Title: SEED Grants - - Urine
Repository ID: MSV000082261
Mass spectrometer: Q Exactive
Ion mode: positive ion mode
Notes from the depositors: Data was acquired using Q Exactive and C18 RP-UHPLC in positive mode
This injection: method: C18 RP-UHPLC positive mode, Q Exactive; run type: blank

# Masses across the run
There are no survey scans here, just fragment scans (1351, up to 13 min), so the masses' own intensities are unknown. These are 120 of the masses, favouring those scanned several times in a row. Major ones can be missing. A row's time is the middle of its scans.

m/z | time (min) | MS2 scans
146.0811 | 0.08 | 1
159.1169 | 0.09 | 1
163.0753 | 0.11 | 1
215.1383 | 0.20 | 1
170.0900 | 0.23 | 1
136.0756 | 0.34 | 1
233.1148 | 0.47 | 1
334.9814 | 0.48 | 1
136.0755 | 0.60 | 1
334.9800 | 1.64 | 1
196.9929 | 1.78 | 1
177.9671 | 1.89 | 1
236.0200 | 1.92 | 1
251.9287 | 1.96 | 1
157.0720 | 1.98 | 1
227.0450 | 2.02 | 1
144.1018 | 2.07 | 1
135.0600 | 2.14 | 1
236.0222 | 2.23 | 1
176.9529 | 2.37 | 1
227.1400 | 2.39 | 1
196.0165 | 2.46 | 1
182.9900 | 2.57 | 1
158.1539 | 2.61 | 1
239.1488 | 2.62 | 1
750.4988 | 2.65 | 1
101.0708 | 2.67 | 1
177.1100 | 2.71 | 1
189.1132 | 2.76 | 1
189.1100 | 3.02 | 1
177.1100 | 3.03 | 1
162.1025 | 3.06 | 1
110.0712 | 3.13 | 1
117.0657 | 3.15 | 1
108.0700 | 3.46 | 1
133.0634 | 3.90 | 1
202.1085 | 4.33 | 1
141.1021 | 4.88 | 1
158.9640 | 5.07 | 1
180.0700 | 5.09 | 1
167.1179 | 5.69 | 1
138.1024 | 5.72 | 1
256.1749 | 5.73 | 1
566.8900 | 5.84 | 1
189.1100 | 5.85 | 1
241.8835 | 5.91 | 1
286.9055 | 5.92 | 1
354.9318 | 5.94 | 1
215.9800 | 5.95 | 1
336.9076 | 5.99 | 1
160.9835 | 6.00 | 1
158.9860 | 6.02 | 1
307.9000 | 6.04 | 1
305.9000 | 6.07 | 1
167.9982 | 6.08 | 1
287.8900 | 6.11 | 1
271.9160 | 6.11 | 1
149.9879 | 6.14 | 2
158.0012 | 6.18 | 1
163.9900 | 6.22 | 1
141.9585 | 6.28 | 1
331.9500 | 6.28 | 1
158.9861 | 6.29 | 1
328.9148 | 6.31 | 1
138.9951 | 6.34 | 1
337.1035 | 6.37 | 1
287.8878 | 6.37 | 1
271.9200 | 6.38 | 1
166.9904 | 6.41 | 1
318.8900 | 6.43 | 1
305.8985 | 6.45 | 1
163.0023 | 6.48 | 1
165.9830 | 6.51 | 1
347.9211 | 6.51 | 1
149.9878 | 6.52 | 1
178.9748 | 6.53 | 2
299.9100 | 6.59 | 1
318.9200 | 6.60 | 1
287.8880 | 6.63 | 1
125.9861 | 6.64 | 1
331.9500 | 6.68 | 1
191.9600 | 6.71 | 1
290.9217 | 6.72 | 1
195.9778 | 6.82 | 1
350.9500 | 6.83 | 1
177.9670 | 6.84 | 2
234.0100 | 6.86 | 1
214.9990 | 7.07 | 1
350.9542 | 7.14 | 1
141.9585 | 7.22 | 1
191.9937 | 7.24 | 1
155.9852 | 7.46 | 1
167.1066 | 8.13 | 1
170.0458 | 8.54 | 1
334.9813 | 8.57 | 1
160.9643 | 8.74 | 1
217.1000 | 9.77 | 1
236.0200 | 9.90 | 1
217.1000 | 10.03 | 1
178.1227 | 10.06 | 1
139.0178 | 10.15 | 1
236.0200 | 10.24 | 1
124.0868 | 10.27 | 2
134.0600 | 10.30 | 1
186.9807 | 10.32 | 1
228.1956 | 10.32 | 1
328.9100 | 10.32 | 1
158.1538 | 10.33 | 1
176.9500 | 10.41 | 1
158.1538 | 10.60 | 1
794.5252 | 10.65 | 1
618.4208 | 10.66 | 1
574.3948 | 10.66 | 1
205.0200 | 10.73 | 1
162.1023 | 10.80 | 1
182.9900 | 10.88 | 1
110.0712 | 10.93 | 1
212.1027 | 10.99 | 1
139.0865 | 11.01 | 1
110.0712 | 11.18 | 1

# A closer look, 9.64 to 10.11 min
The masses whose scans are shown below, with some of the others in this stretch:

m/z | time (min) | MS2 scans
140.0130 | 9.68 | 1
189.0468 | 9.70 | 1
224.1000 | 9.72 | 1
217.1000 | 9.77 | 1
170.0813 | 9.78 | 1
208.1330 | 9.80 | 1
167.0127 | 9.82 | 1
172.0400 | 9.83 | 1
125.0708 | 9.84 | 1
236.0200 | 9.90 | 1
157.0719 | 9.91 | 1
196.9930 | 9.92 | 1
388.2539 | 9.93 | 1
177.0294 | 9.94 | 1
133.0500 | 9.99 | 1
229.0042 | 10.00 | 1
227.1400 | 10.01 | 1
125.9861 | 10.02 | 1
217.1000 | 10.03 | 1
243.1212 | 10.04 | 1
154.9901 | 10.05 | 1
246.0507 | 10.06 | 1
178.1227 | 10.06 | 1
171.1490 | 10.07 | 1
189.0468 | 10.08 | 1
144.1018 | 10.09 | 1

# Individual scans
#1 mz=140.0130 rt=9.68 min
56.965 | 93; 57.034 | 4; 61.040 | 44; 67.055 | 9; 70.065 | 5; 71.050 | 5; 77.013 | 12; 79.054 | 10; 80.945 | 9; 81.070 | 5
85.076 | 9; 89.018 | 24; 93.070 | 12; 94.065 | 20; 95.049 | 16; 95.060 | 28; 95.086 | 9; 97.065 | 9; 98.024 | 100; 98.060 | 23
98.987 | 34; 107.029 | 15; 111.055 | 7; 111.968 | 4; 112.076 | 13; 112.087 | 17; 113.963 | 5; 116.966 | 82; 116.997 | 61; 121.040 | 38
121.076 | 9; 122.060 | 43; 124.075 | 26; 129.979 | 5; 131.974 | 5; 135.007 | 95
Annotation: Unassigned.

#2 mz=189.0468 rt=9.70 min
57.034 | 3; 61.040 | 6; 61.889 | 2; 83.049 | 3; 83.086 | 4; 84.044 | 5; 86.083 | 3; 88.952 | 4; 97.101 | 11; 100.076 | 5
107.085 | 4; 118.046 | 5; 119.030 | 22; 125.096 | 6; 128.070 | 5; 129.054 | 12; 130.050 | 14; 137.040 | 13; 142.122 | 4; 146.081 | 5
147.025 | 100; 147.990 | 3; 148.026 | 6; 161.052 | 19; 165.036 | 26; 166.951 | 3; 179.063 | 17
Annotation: Losses from the precursor: CO to 161.052. Small ions: 130.050 C5H8NO3+, 128.070 C6H10NO2+.

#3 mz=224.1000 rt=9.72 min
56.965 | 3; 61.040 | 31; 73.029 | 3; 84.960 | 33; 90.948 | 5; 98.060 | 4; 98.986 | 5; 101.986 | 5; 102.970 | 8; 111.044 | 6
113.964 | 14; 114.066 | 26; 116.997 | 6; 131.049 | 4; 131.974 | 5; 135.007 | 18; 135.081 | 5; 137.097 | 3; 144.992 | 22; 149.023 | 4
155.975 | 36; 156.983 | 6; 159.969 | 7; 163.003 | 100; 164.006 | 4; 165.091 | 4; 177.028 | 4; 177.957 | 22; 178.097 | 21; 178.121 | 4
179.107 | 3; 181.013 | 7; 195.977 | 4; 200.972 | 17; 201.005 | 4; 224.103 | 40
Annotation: Small ions: 114.066 C4H8N3O+, 111.044 C6H7O2+.

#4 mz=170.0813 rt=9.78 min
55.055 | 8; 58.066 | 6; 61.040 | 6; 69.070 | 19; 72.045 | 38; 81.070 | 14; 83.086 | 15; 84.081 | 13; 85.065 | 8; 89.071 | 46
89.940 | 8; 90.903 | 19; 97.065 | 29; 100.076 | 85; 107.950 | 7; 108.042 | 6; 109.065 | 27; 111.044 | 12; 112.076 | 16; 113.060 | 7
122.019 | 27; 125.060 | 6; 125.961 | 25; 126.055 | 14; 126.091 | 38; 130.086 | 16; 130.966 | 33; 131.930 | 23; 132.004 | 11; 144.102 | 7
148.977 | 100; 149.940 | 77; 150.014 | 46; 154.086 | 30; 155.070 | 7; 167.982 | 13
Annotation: The ion is C8H12NO3+. This scan alone may not settle the call. Some main peaks are unassigned, so the spectrum may be mixed.

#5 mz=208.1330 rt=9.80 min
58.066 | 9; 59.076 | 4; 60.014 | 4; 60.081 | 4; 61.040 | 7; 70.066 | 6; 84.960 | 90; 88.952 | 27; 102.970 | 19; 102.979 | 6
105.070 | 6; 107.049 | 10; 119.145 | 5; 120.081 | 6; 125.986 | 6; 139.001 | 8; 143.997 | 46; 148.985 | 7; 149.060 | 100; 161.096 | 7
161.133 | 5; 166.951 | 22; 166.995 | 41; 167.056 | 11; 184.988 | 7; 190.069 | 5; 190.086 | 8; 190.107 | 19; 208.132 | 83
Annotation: Losses from the precursor: C3H9N to 149.060. Small ions: 161.133 C12H17+, 120.081 C8H10N+, 107.049 C7H7O+, 105.070 C8H9+, 70.066 C4H8N+, 58.066 C3H8N+.

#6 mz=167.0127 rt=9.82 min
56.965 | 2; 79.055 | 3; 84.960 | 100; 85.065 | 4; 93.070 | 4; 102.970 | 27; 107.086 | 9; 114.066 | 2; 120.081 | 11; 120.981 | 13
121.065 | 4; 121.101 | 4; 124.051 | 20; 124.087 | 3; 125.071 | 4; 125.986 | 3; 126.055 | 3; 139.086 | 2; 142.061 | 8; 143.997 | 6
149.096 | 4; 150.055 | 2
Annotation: Likely inorganic or metal-containing ion. This scan alone may not settle the call. (p = 0.78)

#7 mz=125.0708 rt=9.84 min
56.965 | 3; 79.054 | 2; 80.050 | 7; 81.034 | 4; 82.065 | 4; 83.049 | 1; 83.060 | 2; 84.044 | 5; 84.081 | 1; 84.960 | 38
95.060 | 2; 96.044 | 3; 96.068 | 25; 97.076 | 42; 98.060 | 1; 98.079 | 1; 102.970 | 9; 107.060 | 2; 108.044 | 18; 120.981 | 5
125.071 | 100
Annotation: Likely formula C6H8N2O ([M+H]+, ion C6H9N2O+). (p = 0.80).
Fragment ions: 80.050: C5H6N+; 81.034: C5H5O+; 82.065: C5H8N+; 83.060: C4H7N2+; 84.044: C4H6NO+; 96.044: C5H6NO+; 97.076: C5H9N2+; 107.060: C6H7N2+; 108.044: C6H6NO+; 125.071: C6H9N2O+ precursor

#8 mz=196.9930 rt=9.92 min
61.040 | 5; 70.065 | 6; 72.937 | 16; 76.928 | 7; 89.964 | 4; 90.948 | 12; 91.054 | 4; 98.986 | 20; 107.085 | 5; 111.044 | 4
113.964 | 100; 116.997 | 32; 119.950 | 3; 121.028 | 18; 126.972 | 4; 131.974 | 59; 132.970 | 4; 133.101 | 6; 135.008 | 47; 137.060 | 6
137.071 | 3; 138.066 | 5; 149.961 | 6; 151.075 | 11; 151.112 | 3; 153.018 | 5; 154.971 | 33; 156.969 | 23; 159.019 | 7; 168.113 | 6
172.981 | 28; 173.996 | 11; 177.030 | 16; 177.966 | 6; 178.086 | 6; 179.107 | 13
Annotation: Likely inorganic or metal-containing ion. (p = 0.80)

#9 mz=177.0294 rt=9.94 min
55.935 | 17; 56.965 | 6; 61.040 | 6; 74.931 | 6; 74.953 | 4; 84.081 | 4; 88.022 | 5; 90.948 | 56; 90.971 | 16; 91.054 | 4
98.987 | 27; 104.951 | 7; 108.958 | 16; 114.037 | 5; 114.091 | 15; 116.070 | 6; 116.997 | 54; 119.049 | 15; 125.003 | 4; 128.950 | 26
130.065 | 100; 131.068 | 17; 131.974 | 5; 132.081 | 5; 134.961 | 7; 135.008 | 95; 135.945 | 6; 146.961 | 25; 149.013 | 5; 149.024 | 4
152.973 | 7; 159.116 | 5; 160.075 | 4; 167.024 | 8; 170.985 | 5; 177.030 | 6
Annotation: Not annotated.

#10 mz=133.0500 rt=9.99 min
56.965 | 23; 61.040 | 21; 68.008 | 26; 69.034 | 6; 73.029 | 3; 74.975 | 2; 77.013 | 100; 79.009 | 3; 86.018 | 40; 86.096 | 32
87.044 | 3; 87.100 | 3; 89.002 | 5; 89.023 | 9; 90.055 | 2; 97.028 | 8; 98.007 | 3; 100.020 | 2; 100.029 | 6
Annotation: Small ions: 89.023 C3H5O3+, 69.034 C4H5O+.

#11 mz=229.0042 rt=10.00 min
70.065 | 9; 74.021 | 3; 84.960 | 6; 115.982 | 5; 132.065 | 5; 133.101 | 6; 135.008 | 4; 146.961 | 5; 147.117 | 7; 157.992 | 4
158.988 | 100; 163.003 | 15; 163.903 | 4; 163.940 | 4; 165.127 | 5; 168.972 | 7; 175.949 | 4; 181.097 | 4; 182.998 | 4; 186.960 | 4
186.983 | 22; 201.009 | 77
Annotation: Losses from the precursor: CO to 201.009.

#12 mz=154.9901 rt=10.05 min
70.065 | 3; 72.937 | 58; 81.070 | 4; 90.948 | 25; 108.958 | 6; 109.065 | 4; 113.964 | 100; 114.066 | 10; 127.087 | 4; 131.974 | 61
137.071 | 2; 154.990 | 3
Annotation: Likely inorganic or metal-containing ion. (p = 0.80)

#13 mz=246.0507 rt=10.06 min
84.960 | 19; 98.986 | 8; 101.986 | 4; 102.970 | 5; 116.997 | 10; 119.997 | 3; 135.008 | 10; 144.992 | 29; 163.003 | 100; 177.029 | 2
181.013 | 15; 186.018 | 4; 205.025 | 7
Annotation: Ranked ion formulas (unconfirmed): C11H8N3O4+ 0.17.

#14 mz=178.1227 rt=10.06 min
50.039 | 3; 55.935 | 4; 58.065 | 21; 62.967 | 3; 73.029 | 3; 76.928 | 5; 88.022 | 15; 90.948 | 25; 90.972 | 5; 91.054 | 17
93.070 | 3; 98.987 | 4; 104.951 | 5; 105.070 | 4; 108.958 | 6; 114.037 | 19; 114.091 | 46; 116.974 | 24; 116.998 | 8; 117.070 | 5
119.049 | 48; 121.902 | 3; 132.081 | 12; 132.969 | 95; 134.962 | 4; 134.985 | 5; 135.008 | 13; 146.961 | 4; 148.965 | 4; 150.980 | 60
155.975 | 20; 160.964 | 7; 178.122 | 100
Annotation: Tentative composition C11H16NO+.

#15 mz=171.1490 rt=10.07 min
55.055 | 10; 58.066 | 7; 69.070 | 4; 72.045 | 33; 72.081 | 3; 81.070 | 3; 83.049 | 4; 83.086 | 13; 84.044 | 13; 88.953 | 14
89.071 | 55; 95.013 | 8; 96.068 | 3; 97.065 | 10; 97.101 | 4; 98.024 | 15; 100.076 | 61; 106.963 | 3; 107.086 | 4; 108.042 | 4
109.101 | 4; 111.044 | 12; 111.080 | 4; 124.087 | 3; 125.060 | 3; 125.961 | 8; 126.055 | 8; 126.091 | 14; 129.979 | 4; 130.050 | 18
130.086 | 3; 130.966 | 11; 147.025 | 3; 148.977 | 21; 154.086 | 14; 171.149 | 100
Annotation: [M+H]+ of C9H18N2O; a weak lead is 3-Cyclohexyl-1,1-dimethylurea, CN(C)C(=O)NC1CCCCC1 or something close to it. (p = 0.54).
Ranked candidates for C9H18N2O [M+H]+: 0.21 3-Cyclohexyl-1,1-dimethylurea, CN(C)C(=O)NC1CCCCC1; 0.79 something else
Fragment ions: 55.055: C4H7+; 58.066: C3H8N+; 69.070: C5H9+; 72.045: C3H6NO+; 72.081: C4H10N+; 81.070: C6H9+; 83.049: C5H7O+; 83.086: C6H11+; 84.044: C4H6NO+; 89.071: C3H9N2O+; 97.065: C6H9O+; 97.101: C7H13+; 100.076: C5H10NO+; 107.086: C8H11+; 109.101: C8H13+; 111.080: C7H11O+; 126.091: C7H12NO+; 171.149: C9H19N2O+ precursor

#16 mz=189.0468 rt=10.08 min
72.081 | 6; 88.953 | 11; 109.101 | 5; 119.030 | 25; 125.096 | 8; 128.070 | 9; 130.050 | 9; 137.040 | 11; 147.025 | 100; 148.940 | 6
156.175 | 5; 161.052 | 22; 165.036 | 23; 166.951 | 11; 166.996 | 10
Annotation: Losses from the precursor: CO to 161.052. Small ions: 130.050 C5H8NO3+.

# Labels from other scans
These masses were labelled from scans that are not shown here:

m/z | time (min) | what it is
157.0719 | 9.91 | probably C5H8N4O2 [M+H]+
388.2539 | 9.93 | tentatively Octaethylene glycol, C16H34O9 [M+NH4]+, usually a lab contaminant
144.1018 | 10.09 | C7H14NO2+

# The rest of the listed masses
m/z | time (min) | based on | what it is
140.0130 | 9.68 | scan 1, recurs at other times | no label (perhaps background, or a peak's tail)
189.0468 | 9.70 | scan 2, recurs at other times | no label (perhaps background, or a peak's tail)
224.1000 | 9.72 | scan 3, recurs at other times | no label (perhaps background, or a peak's tail)
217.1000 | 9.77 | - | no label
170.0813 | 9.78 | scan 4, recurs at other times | probably C8H12NO3+ (the spectrum may be mixed) (perhaps background, or a peak's tail)
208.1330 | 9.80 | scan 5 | no label
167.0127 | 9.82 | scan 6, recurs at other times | probably an inorganic or metal-containing ion (perhaps background, or a peak's tail)
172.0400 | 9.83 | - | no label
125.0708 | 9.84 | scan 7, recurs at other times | probably C6H8N2O [M+H]+ (perhaps background, or a peak's tail)
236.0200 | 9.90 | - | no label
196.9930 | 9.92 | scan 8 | probably an inorganic or metal-containing ion
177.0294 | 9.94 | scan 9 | no label
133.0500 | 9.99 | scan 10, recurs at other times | no label (perhaps background, or a peak's tail)
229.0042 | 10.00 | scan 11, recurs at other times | no label (perhaps background, or a peak's tail)
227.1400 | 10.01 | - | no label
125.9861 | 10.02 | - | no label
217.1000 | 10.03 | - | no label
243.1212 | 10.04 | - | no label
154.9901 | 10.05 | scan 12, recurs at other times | probably an inorganic or metal-containing ion (perhaps background, or a peak's tail)
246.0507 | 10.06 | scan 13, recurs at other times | no label (perhaps background, or a peak's tail)
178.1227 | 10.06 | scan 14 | tentatively C11H16NO+
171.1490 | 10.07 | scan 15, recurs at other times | tentatively 3-Cyclohexyl-1,1-dimethylurea or an isomer, C9H18N2O [M+H]+ (perhaps background, or a peak's tail)
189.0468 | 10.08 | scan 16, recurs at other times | no label (perhaps background, or a peak's tail)